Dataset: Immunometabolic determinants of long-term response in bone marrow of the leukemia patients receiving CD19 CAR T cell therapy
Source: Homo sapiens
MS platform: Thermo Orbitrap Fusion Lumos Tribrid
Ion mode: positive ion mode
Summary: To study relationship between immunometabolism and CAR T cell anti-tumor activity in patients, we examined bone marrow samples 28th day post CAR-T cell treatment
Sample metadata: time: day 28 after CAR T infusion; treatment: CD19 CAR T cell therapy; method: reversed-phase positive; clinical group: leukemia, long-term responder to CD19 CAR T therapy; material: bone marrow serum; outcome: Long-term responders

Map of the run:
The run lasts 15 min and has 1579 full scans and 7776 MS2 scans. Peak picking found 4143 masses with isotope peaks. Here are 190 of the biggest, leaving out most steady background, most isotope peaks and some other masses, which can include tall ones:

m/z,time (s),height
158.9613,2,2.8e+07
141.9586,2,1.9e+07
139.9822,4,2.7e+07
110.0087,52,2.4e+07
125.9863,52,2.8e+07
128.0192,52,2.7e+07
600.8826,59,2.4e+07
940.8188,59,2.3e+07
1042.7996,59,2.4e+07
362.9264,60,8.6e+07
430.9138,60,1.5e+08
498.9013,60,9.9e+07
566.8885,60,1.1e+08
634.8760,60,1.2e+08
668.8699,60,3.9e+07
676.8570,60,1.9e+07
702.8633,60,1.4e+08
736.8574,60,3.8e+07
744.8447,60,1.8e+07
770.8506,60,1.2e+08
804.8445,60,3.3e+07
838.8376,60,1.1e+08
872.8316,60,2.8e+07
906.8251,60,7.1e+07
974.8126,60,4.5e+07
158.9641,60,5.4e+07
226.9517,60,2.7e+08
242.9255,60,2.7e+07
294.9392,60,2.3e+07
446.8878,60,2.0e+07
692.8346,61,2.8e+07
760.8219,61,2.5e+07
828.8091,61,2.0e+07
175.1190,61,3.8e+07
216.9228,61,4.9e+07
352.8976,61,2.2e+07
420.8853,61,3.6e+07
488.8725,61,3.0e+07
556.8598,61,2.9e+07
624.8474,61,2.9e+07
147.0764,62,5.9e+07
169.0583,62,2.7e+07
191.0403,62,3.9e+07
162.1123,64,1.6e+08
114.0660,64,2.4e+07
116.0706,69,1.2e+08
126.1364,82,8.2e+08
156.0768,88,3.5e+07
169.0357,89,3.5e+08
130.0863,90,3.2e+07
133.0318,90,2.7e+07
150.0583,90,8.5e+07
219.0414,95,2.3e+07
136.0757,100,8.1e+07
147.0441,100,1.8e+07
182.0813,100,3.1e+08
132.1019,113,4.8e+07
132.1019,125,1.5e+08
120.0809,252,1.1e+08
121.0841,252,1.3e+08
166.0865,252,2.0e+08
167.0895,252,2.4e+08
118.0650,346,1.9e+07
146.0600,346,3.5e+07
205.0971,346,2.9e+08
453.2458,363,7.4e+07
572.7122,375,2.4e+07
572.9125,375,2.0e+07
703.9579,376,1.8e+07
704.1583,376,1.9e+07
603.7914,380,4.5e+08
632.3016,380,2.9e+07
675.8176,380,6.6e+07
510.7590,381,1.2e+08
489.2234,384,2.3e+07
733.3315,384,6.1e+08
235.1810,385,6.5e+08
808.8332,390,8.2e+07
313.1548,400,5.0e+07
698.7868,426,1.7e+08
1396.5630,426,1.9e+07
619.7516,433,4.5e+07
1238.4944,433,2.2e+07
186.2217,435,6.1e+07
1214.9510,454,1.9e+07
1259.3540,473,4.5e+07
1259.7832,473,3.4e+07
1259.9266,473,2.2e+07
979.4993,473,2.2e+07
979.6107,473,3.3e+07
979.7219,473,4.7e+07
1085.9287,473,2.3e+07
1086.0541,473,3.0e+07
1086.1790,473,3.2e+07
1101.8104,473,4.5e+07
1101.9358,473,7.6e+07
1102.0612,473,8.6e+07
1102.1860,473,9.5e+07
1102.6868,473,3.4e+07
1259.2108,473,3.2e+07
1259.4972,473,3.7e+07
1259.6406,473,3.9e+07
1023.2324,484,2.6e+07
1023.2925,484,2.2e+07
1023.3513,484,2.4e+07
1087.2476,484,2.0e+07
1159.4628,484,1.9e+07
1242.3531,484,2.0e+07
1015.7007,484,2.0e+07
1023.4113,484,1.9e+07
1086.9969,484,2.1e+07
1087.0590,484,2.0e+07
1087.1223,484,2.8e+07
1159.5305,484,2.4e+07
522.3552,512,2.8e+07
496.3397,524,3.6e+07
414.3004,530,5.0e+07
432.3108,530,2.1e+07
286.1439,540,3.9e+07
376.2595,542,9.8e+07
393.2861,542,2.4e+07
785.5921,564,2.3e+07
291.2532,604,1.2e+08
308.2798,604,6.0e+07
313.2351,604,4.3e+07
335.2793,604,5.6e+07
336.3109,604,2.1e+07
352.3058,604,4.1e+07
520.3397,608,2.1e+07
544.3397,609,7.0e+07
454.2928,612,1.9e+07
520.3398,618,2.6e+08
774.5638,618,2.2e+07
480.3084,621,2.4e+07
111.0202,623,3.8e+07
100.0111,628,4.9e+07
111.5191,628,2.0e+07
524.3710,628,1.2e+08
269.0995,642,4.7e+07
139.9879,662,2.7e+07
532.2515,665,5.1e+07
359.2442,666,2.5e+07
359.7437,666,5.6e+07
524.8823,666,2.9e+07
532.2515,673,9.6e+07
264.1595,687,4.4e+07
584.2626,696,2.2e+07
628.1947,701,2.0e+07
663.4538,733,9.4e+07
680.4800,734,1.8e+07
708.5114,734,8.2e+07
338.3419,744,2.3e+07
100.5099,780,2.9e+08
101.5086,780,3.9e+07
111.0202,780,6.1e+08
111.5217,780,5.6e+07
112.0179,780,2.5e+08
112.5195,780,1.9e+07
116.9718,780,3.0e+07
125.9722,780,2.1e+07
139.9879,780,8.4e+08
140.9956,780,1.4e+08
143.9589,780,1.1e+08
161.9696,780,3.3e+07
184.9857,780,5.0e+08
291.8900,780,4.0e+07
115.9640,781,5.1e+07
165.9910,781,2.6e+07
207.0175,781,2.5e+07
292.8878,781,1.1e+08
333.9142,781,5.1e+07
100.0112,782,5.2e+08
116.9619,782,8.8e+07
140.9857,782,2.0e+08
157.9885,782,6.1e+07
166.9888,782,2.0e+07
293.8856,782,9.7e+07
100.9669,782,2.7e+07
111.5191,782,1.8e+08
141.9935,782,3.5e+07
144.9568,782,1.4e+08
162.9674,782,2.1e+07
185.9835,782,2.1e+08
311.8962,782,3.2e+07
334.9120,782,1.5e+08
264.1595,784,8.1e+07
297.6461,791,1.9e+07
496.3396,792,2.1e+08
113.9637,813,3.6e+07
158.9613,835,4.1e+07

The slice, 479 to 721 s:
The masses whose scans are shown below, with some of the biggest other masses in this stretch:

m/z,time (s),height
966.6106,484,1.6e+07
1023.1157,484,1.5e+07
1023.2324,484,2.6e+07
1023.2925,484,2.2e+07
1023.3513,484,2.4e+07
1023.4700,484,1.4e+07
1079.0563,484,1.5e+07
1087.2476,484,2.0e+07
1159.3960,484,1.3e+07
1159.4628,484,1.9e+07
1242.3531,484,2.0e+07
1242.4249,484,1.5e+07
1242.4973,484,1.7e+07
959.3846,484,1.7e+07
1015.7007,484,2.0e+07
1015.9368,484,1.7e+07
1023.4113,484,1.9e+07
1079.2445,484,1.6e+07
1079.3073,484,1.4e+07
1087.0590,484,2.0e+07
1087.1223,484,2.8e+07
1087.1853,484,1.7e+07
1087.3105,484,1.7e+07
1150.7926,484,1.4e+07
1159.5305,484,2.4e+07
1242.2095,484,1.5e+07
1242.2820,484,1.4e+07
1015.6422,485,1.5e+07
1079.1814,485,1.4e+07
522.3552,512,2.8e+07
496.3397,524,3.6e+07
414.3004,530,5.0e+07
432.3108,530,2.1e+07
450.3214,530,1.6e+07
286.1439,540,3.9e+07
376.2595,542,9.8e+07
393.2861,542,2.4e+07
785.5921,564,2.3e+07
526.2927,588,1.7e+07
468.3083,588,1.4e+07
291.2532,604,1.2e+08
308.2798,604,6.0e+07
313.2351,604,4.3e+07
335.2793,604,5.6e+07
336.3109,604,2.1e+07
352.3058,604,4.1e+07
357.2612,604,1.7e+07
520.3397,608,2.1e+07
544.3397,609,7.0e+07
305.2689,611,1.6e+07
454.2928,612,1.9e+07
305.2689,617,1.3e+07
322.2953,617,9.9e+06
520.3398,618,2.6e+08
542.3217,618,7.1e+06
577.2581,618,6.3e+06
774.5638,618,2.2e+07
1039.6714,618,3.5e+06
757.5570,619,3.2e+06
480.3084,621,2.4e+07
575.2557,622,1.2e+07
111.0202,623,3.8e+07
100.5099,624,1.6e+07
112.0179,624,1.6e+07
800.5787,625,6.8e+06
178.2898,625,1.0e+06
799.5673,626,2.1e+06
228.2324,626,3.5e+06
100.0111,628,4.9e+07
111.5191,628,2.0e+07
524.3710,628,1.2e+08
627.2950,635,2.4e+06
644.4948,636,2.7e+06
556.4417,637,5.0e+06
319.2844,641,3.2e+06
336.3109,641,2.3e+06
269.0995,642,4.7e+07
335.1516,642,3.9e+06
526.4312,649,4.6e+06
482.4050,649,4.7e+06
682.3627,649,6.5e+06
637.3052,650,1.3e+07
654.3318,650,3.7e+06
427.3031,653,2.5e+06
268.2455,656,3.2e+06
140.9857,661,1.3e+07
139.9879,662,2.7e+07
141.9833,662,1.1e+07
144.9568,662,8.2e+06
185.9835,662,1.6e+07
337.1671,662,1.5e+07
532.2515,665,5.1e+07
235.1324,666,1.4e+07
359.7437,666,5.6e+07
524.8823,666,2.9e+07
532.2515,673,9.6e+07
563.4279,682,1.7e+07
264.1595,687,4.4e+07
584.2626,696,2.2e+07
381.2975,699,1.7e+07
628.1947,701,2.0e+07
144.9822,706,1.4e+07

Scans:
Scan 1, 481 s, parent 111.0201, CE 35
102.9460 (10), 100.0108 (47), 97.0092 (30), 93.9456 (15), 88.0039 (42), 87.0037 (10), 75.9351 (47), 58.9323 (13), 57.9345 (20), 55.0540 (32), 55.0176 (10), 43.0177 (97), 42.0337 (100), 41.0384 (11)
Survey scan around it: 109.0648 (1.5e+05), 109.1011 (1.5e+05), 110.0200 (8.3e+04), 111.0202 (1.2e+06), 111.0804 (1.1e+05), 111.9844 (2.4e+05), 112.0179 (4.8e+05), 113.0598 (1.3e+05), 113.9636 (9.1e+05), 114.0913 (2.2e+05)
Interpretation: By mass alone: 55.0176 C3H3O+, 43.0177 C2H3O+.

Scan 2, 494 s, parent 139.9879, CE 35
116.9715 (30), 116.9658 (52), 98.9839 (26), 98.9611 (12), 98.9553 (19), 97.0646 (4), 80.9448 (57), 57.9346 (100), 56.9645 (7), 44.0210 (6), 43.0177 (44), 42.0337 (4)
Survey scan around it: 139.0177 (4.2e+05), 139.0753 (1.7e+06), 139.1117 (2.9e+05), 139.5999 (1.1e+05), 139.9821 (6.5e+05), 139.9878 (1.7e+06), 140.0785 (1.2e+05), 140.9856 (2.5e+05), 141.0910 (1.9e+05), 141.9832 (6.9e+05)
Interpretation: Reads as inorganic or metal-containing ion. Estimated probability 0.80.

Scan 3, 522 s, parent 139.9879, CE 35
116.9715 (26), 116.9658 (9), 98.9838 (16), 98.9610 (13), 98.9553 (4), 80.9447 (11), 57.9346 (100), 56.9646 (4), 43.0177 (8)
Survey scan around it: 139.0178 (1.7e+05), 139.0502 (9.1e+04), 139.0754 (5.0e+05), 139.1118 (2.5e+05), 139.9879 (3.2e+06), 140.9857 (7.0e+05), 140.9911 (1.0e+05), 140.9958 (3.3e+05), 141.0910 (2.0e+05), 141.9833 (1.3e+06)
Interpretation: Reads as inorganic or metal-containing ion. Estimated probability 0.80.

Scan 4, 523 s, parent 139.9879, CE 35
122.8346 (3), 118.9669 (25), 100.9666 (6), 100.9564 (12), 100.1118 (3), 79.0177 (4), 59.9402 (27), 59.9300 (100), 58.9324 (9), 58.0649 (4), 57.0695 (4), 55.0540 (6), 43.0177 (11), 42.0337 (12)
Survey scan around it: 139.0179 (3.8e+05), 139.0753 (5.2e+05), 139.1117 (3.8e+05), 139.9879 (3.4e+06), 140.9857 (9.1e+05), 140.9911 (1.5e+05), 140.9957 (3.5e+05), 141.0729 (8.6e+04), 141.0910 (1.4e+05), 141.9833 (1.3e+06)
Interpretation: Reads as inorganic or metal-containing ion. Estimated probability 0.80.

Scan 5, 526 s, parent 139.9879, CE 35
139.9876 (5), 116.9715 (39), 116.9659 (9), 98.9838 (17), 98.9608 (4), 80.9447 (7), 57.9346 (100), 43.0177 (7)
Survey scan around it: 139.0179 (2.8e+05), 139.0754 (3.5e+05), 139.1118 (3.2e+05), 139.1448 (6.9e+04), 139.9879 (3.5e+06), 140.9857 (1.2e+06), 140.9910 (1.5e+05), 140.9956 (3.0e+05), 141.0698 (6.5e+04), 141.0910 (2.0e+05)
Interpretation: Reads as inorganic or metal-containing ion. Estimated probability 0.80.

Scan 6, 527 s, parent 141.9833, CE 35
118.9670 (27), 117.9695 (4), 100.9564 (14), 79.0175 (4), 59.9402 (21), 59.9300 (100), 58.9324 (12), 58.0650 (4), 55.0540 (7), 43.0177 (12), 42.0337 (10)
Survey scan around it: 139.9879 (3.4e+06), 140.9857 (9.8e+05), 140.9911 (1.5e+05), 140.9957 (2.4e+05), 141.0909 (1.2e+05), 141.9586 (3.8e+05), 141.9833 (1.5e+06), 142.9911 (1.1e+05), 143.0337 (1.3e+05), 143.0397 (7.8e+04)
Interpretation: Reads as inorganic or metal-containing ion. Estimated probability 0.80.

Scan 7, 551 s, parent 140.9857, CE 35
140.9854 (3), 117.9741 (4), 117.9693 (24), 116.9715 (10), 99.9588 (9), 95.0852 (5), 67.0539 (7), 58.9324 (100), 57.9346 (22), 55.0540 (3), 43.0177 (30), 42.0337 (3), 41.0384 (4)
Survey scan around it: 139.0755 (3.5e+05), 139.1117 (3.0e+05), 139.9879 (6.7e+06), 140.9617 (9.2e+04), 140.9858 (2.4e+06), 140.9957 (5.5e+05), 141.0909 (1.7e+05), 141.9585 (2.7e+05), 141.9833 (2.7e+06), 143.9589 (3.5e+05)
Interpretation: Reads as inorganic or metal-containing ion. Estimated probability 0.80.

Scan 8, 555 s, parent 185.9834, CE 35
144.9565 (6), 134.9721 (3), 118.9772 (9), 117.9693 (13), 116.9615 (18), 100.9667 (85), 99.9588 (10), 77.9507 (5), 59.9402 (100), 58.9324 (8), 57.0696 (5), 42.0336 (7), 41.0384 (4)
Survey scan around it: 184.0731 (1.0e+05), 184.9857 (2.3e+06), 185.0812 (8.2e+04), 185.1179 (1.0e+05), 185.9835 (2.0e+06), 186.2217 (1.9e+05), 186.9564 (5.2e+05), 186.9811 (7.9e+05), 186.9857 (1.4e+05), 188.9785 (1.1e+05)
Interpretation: Reads as inorganic or metal-containing ion. Estimated probability 0.80.

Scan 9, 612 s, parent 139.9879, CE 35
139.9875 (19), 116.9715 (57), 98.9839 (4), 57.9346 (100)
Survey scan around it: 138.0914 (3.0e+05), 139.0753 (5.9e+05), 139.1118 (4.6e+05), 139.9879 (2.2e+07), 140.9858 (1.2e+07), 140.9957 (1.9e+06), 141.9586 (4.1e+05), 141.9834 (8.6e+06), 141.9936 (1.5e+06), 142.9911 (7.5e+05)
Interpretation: Reads as inorganic or metal-containing ion. Estimated probability 0.80.

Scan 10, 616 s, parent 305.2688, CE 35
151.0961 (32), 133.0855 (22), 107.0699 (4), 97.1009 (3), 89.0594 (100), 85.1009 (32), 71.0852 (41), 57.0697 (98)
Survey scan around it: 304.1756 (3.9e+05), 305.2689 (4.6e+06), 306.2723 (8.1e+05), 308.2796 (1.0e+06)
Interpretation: [M+H]+ of C17H36O4; a weak lead is 2-[2-(2-undecoxyethoxy)ethoxy]ethanol, CCCCCCCCCCCOCCOCCOCCO or something close to it. Estimated probability 0.52. Likely class: Organooxygen compounds.
Peaks: 57.0697: C4H9+ | 71.0852: C5H11+ | 85.1009: C6H13+ | 151.0961: C6H15O4+ (C11H22 lost)
Structure candidates for C17H36O4 [M+H]+, most likely first: 2-[2-(2-undecoxyethoxy)ethoxy]ethanol, CCCCCCCCCCCOCCOCCOCCO 43% | 2-[2-[2-(2-methyldecoxy)ethoxy]ethoxy]ethanol, CCCCCCCCC(C)COCCOCCOCCO 4% | other 53%

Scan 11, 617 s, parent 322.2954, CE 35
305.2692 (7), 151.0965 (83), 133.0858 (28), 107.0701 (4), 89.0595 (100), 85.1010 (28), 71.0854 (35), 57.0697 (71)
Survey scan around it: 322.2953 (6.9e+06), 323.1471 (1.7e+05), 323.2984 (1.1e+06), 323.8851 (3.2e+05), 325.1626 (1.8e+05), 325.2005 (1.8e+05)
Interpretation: Elutes with scan 10, and together they fit one molecule, C17H36O4, as [M+H]+ there and [M+NH4]+ here. [M+NH4]+ of C17H36O4; a weak lead is 2-[2-(2-undecoxyethoxy)ethoxy]ethanol, CCCCCCCCCCCOCCOCCOCCO or something close to it. Estimated probability 0.53. Likely class: Organooxygen compounds.
Peaks: 57.0697: C4H9+ | 71.0854: C5H11+ | 85.1010: C6H13+ | 107.0701: C4H11O3+ | 151.0965: C6H15O4+ (C11H25N lost)

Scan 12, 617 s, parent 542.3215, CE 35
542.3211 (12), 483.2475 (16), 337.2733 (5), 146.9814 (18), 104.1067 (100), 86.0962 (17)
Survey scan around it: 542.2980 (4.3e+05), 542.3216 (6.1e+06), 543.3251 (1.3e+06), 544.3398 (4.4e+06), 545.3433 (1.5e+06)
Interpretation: Likely formula C26H50NO7P ([M+Na]+, ion C26H50NNaO7P+). Estimated probability 0.96. Likely class: Glycerophospholipids.
Peaks: 86.0962: C5H12N+ | 104.1067: C5H14NO+ | 146.9814: C2H5NaO4P+ | 337.2733: C21H37O3+ | 483.2475: C23H41NaO7P+ (C3H9N lost) | 542.3211: precursor

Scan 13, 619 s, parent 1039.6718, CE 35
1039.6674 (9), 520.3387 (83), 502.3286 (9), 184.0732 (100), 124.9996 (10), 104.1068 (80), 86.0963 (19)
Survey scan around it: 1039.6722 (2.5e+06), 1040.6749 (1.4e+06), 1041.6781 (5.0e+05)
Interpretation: Appears at about the same time as scan 12, and the two masses fit one molecule, C26H50NO7P, as [M+Na]+ there and [2M+H]+ here. The ion is then C52H101N2O14P2+.
Peaks: 86.0963: C5H12N+ | 104.1068: C5H14NO+ | 124.9996: C2H6O4P+ | 184.0732: C5H15NO4P+ | 1039.6674: precursor

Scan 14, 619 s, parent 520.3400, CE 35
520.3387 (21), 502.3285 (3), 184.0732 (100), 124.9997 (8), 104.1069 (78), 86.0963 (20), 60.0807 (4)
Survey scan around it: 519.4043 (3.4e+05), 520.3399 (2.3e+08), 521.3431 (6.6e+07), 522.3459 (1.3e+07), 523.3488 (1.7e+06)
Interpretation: Appears at about the same time as scan 12, and together they fit one molecule, C26H50NO7P, as [M+Na]+ there and [M+H]+ here. [M+H]+ of LPC 18:2, C26H50NO7P (rule-based lipid annotation).
Peaks: 60.0807: C3H10N+ | 86.0963: C5H12N+ | 104.1069: C5H14NO+ | 124.9997: C2H6O4P+ | 184.0732: C5H15NO4P+ | 520.3387: precursor

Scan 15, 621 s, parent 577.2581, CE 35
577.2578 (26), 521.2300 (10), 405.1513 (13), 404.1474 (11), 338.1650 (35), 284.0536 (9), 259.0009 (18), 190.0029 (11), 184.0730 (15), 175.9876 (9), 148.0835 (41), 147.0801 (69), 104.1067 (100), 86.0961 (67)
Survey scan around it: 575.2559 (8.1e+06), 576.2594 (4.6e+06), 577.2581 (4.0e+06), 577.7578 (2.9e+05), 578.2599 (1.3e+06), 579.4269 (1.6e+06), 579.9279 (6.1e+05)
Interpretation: By mass alone: 104.1067 C5H14NO+, 86.0961 C5H12N+.

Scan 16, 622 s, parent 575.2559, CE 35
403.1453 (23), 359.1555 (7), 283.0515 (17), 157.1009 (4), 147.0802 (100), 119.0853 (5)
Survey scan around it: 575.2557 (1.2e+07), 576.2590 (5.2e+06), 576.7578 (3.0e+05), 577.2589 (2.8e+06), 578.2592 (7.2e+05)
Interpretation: Ranked ion formulas (unconfirmed): C34H40O6P+, score 0.36; C24H39N4O12+, score 0.17.

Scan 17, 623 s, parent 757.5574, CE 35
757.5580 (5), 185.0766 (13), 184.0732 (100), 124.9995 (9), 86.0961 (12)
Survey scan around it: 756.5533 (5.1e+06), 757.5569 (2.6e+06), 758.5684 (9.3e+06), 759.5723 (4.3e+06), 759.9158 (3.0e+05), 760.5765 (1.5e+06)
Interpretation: [M+H]+ of PC 34:3, C42H78NO8P. What was isolated is the M+1 isotope of that ion. Estimated probability 0.92.

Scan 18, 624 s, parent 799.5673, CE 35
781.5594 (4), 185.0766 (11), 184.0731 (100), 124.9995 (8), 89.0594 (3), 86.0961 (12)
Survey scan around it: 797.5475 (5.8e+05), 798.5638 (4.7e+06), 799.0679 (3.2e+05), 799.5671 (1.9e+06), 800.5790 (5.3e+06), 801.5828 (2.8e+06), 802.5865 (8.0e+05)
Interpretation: Probably PC 36:4;O, C44H80NO9P, as [M+H]+. What was isolated is the M+1 isotope of that ion. Estimated probability 0.90.

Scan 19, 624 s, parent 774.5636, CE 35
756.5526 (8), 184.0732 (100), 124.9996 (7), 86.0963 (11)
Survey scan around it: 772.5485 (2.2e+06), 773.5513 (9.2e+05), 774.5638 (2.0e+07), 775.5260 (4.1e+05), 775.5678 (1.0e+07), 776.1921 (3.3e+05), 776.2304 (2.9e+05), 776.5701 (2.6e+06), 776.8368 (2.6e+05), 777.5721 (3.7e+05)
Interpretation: Likely formula C42H80NO9P ([M+H]+, ion C42H81NO9P+). Estimated probability 0.86. Likely class: Glycerophospholipids.
Peaks: 86.0963: C5H12N+ | 124.9996: C2H6O4P+ | 184.0732: C5H15NO4P+ | 756.5526: C42H79NO8P+ (H2O lost)

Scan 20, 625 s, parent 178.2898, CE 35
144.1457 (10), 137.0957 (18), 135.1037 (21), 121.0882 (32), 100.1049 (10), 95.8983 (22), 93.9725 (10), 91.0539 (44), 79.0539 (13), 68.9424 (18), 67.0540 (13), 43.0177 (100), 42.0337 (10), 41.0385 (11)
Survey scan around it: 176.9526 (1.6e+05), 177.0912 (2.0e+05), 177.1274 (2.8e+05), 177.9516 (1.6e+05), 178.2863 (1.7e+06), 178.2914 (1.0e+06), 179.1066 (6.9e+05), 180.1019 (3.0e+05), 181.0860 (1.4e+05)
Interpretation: Unassigned. The spectrum may be mixed.

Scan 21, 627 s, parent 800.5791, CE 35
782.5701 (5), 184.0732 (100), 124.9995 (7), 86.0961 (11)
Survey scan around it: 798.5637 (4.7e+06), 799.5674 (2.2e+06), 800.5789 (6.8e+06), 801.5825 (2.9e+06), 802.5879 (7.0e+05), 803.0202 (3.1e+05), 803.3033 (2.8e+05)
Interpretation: Tentative composition C44H83NO9P+. Estimated probability 0.88. Likely class: Glycerophospholipids.
Peaks: 86.0961: C5H12N+ | 124.9995: C2H6O4P+ | 184.0732: C5H15NO4P+

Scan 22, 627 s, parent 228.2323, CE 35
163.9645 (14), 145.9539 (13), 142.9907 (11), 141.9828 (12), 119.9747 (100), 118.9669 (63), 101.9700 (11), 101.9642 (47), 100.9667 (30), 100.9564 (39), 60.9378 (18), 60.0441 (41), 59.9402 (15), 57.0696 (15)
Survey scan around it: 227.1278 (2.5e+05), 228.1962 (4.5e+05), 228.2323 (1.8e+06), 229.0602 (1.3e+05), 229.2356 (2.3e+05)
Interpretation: Tentative composition C14H30NO+. The call may need more than this one scan. Much of the strong signal is not assigned to this ion.

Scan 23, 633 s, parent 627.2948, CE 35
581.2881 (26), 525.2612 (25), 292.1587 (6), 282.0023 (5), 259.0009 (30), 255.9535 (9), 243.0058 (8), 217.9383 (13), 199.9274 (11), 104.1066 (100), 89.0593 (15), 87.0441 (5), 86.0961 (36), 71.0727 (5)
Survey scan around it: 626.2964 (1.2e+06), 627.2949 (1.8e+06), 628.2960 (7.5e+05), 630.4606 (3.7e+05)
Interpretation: Precursor loses CH2O2 to 581.2881. By mass alone: 104.1066 C5H14NO+, 89.0593 C4H9O2+, 87.0441 C4H7O2+, 86.0961 C5H12N+. Ranked ion formulas (unconfirmed): C30H47N2O10S+, score 0.46.

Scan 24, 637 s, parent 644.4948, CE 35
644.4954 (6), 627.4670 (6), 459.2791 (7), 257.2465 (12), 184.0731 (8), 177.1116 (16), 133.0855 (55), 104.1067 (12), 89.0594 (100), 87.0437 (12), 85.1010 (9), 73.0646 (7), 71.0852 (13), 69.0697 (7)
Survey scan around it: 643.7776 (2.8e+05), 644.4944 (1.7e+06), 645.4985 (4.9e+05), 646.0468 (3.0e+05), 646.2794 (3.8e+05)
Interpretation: Tentative composition C32H70NO11+. Estimated probability 0.85. Likely class: Organooxygen compounds.
Peaks: 69.0697: C5H9+ | 71.0852: C5H11+ | 73.0646: C4H9O+ | 85.1010: C6H13+ | 87.0437: C4H7O2+ | 89.0594: C4H9O2+ | 133.0855: C6H13O3+ | 177.1116: C8H17O4+ | 257.2465: C16H33O2+ | 459.2791: C20H43O11+ (C12H27N lost) | 627.4670: C32H67O11+ (NH3 lost) | 644.4954: precursor

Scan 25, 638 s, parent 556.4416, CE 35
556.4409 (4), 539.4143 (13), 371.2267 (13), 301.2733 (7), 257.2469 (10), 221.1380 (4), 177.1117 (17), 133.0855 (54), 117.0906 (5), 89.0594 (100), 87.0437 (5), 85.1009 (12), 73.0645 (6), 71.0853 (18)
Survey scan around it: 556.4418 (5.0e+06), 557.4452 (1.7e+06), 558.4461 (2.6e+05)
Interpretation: [M+NH4]+ of C28H58O9; a weak lead is Octaethylene glycol monododecyl ether, CCCCCCCCCCCCOCCOCCOCCOCCOCCOCCOCCOCCO or something close to it. Estimated probability 0.57. Likely class: Organooxygen compounds.
Peaks: 71.0853: C5H11+ | 73.0645: C4H9O+ | 85.1009: C6H13+ | 87.0437: C4H7O2+ | 89.0594: C4H9O2+ | 117.0906: C6H13O2+ | 133.0855: C6H13O3+ | 177.1117: C8H17O4+ | 221.1380: C10H21O5+ | 257.2469: C16H33O2+ | 301.2733: C18H37O3+ | 371.2267: C16H35O9+ (C12H27N lost) | 539.4143: C28H59O9+ (NH3 lost) | 556.4409: precursor

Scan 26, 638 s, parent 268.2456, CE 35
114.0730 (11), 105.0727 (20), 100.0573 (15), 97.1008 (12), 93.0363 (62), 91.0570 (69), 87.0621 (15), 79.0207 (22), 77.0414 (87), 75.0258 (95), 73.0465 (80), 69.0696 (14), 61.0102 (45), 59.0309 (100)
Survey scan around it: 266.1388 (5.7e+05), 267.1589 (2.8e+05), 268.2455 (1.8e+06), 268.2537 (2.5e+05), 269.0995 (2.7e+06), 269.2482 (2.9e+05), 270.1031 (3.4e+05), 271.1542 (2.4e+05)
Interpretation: Unknown.

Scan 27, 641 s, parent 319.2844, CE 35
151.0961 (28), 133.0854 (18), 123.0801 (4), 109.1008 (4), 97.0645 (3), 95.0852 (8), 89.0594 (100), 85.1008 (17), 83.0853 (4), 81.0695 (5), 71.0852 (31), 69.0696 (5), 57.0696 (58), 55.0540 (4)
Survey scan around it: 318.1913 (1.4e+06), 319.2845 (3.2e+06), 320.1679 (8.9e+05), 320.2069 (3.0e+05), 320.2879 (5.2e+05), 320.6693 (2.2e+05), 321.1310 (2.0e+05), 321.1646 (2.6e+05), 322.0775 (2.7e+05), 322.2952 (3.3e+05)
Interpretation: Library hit: Triethylene Glycol Monododecyl Ether; C18H38O4; [M+H]+; CCCCCCCCCCCCOCCOCCOCCO. Chain isomers are possible.
Peaks: 57.0696: C4H9+ | 71.0852: C5H11+ | 85.1008: C6H13+ | 151.0961: C6H15O4+ (C12H24 lost)

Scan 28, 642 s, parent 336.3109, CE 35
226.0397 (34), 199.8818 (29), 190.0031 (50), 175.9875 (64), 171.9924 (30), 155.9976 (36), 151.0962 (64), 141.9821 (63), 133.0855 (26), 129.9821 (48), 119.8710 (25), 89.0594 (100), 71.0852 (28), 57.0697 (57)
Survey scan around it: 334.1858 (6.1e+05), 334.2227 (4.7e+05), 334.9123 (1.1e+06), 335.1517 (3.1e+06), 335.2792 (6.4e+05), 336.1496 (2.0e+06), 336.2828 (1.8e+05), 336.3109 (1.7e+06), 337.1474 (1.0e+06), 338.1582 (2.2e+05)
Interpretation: Appears at about the same time as scan 27, and together they fit one molecule, C18H38O4, as [M+H]+ there and [M+NH4]+ here. So this ion is probably C18H42NO4+.

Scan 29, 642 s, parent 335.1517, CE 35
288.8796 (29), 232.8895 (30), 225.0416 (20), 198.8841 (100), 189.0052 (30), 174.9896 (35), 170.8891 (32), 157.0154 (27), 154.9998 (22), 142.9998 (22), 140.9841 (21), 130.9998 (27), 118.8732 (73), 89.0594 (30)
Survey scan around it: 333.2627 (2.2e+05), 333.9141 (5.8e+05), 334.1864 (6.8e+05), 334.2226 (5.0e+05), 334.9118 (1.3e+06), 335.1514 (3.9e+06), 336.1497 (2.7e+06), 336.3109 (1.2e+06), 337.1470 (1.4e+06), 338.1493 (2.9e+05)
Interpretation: Likely nickel adduct ion: NiC18H29O2+. A better scan would help confirm this. Estimated probability 0.86.

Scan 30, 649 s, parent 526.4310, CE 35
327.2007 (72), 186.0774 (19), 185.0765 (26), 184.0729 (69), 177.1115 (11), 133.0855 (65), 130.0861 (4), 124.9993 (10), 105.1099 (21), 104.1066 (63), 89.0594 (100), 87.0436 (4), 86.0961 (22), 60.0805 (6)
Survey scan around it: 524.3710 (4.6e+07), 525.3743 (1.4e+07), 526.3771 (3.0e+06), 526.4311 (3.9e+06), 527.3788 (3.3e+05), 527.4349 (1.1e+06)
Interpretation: By mass alone: 133.0855 C6H13O3+, 104.1066 C5H14NO+, 89.0594 C4H9O2+, 86.0961 C5H12N+, 60.0805 C3H10N+.

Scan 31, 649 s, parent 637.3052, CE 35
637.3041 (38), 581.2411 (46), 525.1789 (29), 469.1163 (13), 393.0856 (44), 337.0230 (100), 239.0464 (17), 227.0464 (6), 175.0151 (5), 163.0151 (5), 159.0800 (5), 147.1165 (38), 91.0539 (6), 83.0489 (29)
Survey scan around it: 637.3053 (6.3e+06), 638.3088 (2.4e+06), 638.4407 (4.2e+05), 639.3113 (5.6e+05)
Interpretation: Tentatively CC(C)(C)c1ccc(OP2(=O)OCC3(CO2)COP(=O)(Oc2ccc(C(C)(C)C)cc2C(C)(C)C)OC3)c(C(C)(C)C)c1 (C33H50O8P2, [M+H]+). Estimated probability 0.62.
Peaks: 83.0489: C5H7O+ | 91.0539: C7H7+ | 147.1165: C11H15+ | 159.0800: C11H11O+ | 163.0151: C5H8O4P+ | 175.0151: C6H8O4P+ | 227.0464: C10H12O4P+ | 239.0464: C11H12O4P+ | 337.0230: C11H15O8P2+ | 393.0856: C15H23O8P2+ | 469.1163: C21H27O8P2+ (C12H24 lost) | 525.1789: C25H35O8P2+ (C8H16 lost) | 581.2411: C29H43O8P2+ (C4H8 lost) | 637.3041: precursor
Structure candidates for C33H50O8P2 [M+H]+, most likely first: CC(C)(C)c1ccc(OP2(=O)OCC3(CO2)COP(=O)(Oc2ccc(C(C)(C)C)cc2C(C)(C)C)OC3)c(C(C)(C)C)c1 62% | other 38%

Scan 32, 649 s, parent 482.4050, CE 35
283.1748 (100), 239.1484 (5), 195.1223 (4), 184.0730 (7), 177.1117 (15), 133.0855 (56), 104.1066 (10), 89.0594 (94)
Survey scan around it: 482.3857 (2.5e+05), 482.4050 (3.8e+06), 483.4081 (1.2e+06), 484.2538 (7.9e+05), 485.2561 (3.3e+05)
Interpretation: Likely formula C25H52O7 ([M+NH4]+, ion C25H56NO7+). Estimated probability 0.87. Likely class: Organooxygen compounds.
Peaks: 239.1484: C10H23O6+ | 283.1748: C12H27O7+ (C13H29N lost)
Structure candidates for C25H52O7 [M+NH4]+, most likely first: CCCCCCCCCCCCCOCCOCCOCCOCCOCCOCCO 27% | CCCCCCCCCCCC(C)OCCOCCOCCOCCOCCOCCO (in silico) 8% | other 65%

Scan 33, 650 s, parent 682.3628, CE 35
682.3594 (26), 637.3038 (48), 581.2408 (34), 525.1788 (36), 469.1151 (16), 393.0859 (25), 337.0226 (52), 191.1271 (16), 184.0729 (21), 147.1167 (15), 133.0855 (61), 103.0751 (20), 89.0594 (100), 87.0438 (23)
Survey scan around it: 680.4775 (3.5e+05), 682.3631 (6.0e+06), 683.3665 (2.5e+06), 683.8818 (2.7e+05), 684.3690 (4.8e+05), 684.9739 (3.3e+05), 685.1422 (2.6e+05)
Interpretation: Precursor loses C2H7N to 637.3038. Ranked ion formulas (unconfirmed): C35H58NO8P2+, score 0.56. If right, neutral C35H57NO8P2, [M+H]+. Assuming C35H58NO8P2+: fragments: 637.3038 C33H51O8P2+, 581.2408 C29H43O8P2+, 525.1788 C25H35O8P2+, 469.1151 C21H27O8P2+, 393.0859 C15H23O8P2+, 337.0226 C11H15O8P2+, 191.1271 C9H19O4+, 184.0729 C5H15NO4P+, 147.1167 C11H15+, 103.0751 C5H11O2+, 87.0438 C4H7O2+.

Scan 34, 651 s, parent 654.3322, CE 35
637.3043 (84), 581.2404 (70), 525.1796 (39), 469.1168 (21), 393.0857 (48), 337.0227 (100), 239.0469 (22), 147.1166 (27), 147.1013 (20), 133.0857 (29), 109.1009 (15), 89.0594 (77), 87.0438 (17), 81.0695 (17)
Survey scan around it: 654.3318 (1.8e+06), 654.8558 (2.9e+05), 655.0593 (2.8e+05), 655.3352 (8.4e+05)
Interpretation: Comes out with scan 31, and the two masses fit one molecule, C33H50O8P2, as [M+H]+ there and [M+NH4]+ here. Tentatively CC(C)(C)c1ccc(OP2(=O)OCC3(CO2)COP(=O)(Oc2ccc(C(C)(C)C)cc2C(C)(C)C)OC3)c(C(C)(C)C)c1 (C33H50O8P2, [M+NH4]+). A better scan would help confirm this. Estimated probability 0.60.
Peaks: 81.0695: C6H9+ | 87.0438: C4H7O2+ | 109.1009: C8H13+ | 147.1013: C7H15O3+ | 147.1166: C11H15+ | 239.0469: C11H12O4P+ | 337.0227: C11H15O8P2+ | 393.0857: C15H23O8P2+ | 469.1168: C21H27O8P2+ (C12H27N lost) | 525.1796: C25H35O8P2+ (C8H19N lost) | 581.2404: C29H43O8P2+ (C4H11N lost) | 637.3043: C33H51O8P2+ (NH3 lost)
Structure candidates for C33H50O8P2 [M+NH4]+, most likely first: CC(C)(C)c1ccc(OP2(=O)OCC3(CO2)COP(=O)(Oc2ccc(C(C)(C)C)cc2C(C)(C)C)OC3)c(C(C)(C)C)c1 60% | other 40%

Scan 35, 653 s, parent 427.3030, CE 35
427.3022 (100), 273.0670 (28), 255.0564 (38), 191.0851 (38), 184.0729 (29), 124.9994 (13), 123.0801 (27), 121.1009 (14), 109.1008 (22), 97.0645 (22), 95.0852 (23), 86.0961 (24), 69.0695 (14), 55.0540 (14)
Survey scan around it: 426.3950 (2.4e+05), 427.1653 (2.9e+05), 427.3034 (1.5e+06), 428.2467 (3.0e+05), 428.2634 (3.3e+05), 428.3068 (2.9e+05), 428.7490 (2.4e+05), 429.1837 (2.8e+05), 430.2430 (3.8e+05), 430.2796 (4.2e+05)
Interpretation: By mass alone: 123.0801 C8H11O+, 121.1009 C9H13+, 109.1008 C8H13+, 97.0645 C6H9O+, 95.0852 C7H11+, 86.0961 C5H12N+, 69.0695 C5H9+, 55.0540 C4H7+.

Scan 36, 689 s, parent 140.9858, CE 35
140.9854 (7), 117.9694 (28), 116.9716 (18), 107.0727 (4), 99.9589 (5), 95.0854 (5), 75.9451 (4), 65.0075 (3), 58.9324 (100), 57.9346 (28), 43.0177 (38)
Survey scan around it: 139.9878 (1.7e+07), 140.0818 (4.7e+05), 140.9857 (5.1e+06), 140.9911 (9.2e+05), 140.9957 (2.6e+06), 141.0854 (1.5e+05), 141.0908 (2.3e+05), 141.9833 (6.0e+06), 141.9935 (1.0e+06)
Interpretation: Reads as inorganic or metal-containing ion. Estimated probability 0.80.

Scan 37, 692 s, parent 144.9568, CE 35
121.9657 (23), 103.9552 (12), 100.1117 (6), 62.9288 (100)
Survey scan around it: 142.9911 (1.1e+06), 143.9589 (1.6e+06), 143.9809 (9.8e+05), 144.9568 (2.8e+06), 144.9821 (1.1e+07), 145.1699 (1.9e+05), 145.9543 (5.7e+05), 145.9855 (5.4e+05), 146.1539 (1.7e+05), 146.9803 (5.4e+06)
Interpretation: Reads as inorganic or metal-containing ion. Estimated probability 0.80. The spectrum may be mixed.

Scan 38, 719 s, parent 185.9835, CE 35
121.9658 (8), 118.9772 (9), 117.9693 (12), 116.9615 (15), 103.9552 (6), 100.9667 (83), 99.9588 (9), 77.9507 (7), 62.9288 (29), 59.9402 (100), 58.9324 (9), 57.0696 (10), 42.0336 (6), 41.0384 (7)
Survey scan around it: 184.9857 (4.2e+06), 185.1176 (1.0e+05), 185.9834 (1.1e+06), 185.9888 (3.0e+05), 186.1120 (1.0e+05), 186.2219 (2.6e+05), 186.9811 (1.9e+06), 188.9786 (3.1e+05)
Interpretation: Reads as inorganic or metal-containing ion. Estimated probability 0.80.

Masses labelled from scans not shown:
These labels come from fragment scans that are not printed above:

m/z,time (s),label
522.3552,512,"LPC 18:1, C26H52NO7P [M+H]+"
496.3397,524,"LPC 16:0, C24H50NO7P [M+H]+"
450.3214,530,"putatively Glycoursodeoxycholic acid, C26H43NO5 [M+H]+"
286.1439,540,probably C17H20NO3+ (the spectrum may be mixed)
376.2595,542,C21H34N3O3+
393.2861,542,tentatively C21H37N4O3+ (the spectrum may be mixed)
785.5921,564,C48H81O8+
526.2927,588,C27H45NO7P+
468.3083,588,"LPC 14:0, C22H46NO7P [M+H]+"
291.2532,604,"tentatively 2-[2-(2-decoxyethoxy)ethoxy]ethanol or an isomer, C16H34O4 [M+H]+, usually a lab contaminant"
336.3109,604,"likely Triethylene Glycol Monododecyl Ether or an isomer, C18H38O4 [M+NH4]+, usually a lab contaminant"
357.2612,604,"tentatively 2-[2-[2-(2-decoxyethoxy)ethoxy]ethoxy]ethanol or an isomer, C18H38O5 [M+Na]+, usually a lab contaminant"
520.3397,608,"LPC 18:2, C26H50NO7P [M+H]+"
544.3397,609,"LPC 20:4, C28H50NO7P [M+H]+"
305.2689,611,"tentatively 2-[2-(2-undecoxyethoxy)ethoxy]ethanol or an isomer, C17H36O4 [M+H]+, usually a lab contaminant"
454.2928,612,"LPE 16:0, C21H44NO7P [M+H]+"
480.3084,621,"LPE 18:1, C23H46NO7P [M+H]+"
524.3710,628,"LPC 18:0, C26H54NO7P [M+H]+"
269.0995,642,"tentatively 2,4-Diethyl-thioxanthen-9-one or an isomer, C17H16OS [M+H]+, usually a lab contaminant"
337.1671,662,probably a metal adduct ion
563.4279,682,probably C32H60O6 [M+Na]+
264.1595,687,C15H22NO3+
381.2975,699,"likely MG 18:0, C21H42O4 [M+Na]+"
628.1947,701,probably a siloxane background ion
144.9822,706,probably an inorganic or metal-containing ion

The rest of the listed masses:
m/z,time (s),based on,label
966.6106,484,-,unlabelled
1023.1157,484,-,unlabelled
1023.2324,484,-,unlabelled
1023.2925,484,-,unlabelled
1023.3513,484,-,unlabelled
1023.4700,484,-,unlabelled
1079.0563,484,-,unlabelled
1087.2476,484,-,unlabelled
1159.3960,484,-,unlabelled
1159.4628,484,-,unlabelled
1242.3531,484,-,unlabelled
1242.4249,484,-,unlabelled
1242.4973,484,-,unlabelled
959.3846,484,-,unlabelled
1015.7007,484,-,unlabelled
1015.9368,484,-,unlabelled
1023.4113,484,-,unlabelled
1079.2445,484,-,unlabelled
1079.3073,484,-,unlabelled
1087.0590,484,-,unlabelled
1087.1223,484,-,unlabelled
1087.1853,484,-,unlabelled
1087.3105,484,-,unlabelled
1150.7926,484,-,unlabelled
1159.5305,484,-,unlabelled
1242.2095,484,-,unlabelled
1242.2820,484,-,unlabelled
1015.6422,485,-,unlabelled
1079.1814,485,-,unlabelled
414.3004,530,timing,probably [M+H-2H2O]+ of the molecule that gives 450.3214 (putatively Glycoursodeoxycholic acid)
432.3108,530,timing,probably [M+H-H2O]+ of the molecule that gives 450.3214 (putatively Glycoursodeoxycholic acid)
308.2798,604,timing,"probably [M+NH4]+ of the molecule that gives 291.2532 (tentatively 2-[2-(2-decoxyethoxy)ethoxy]ethanol or an isomer), usually a lab contaminant"
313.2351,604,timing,"probably [M+Na]+ of the molecule that gives 291.2532 (tentatively 2-[2-(2-decoxyethoxy)ethoxy]ethanol or an isomer), usually a lab contaminant"
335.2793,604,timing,"probably [M+H]+ of the molecule that gives 357.2612 (C18H38O5), usually a lab contaminant"
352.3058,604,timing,"probably [M+NH4]+ of the molecule that gives 357.2612 (C18H38O5), usually a lab contaminant"
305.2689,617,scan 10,"tentatively 2-[2-(2-undecoxyethoxy)ethoxy]ethanol or an isomer, C17H36O4 [M+H]+, usually a lab contaminant"
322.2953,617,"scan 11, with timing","probably [M+NH4]+ of the molecule that gives 305.2689 (tentatively 2-[2-(2-undecoxyethoxy)ethoxy]ethanol or an isomer), usually a lab contaminant"
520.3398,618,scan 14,"LPC 18:2, C26H50NO7P [M+H]+"
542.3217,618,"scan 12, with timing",probably [M+Na]+ of the molecule that gives 520.3398 (LPC 18:2)
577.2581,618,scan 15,unlabelled
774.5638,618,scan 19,probably C42H80NO9P [M+H]+
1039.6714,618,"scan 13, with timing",probably [2M+H]+ of the molecule that gives 520.3398 (LPC 18:2)
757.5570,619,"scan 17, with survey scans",probably an isotope peak of 756.5535
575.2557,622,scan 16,unlabelled
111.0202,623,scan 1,unlabelled
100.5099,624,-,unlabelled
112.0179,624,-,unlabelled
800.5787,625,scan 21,tentatively C44H83NO9P+
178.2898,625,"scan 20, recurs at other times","unlabelled (perhaps background, or a peak's tail)"
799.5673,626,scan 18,perhaps an isotope peak of C44H81NO9P+
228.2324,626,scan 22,tentatively C14H30NO+ (the spectrum may be mixed)
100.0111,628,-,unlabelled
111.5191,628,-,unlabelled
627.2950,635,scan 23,unlabelled
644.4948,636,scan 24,"tentatively C32H70NO11+, in a PEG-type series, so probably a contaminant"
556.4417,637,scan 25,"tentatively Octaethylene glycol monododecyl ether or an isomer, C28H58O9 [M+NH4]+, usually a lab contaminant"
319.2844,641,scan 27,"putatively Triethylene Glycol Monododecyl Ether or an isomer, C18H38O4 [M+H]+, usually a lab contaminant"
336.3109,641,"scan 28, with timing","probably [M+NH4]+ of the molecule that gives 319.2844 (putatively Triethylene Glycol Monododecyl Ether or an isomer), usually a lab contaminant"
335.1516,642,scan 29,probably a nickel adduct ion
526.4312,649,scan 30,unlabelled
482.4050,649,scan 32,probably C25H52O7 [M+NH4]+
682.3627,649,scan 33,unlabelled
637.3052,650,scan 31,"tentatively CC(C)(C)c1ccc(OP2(=O)OCC3(CO2)COP(=O)(Oc2ccc(C(C)(C)C)cc2C(C)(C)C)OC3)c(C(C)(C)C)c1, C33H50O8P2 [M+H]+, usually a lab contaminant"
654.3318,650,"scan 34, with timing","probably [M+NH4]+ of the molecule that gives 637.3052 (C33H50O8P2), usually a lab contaminant"
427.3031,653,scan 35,unlabelled
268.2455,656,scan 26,unlabelled
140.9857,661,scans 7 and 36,probably an inorganic or metal-containing ion
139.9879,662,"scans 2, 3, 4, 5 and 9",probably an inorganic or metal-containing ion
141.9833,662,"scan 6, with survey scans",probably an isotope peak of 139.9879
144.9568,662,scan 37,probably an inorganic or metal-containing ion
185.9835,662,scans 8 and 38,probably an inorganic or metal-containing ion
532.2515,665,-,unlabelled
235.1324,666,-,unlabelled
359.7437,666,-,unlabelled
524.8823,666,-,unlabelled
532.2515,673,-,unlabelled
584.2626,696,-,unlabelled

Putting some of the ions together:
- At 530 s, 3 masses probably come from one molecule, putatively Glycoursodeoxycholic acid (C26H43NO5): 450.3214 [M+H]+, 432.3108 [M+H-H2O]+ and 414.3004 [M+H-2H2O]+.
- At 604 s, 3 masses probably come from one molecule, tentatively 2-[2-(2-decoxyethoxy)ethoxy]ethanol or an isomer (C16H34O4), usually a lab contaminant: 291.2532 [M+H]+, 313.2351 [M+Na]+ and 308.2798 [M+NH4]+.
- At 604 s, 3 masses probably come from one molecule, tentatively 2-[2-[2-(2-decoxyethoxy)ethoxy]ethoxy]ethanol or an isomer (C18H38O5), usually a lab contaminant: 357.2612 [M+Na]+, 335.2793 [M+H]+ and 352.3058 [M+NH4]+.
- At 617 s, 2 masses probably come from one molecule, tentatively 2-[2-(2-undecoxyethoxy)ethoxy]ethanol or an isomer (C17H36O4), usually a lab contaminant: 305.2689 [M+H]+ and 322.2953 [M+NH4]+.
- At 618 s, 3 masses probably come from one molecule, LPC 18:2 (C26H50NO7P): 520.3398 [M+H]+, 542.3217 [M+Na]+ and 1039.6714 [2M+H]+.
- At 641 s, 2 masses probably come from one molecule, putatively Triethylene Glycol Monododecyl Ether or an isomer (C18H38O4), usually a lab contaminant: 319.2844 [M+H]+ and 336.3109 [M+NH4]+.
- At 650 s, 2 masses probably come from one molecule, tentatively CC(C)(C)c1ccc(OP2(=O)OCC3(CO2)COP(=O)(Oc2ccc(C(C)(C)C)cc2C(C)(C)C)OC3)c(C(C)(C)C)c1 (C33H50O8P2), usually a lab contaminant: 637.3052 [M+H]+ and 654.3318 [M+NH4]+.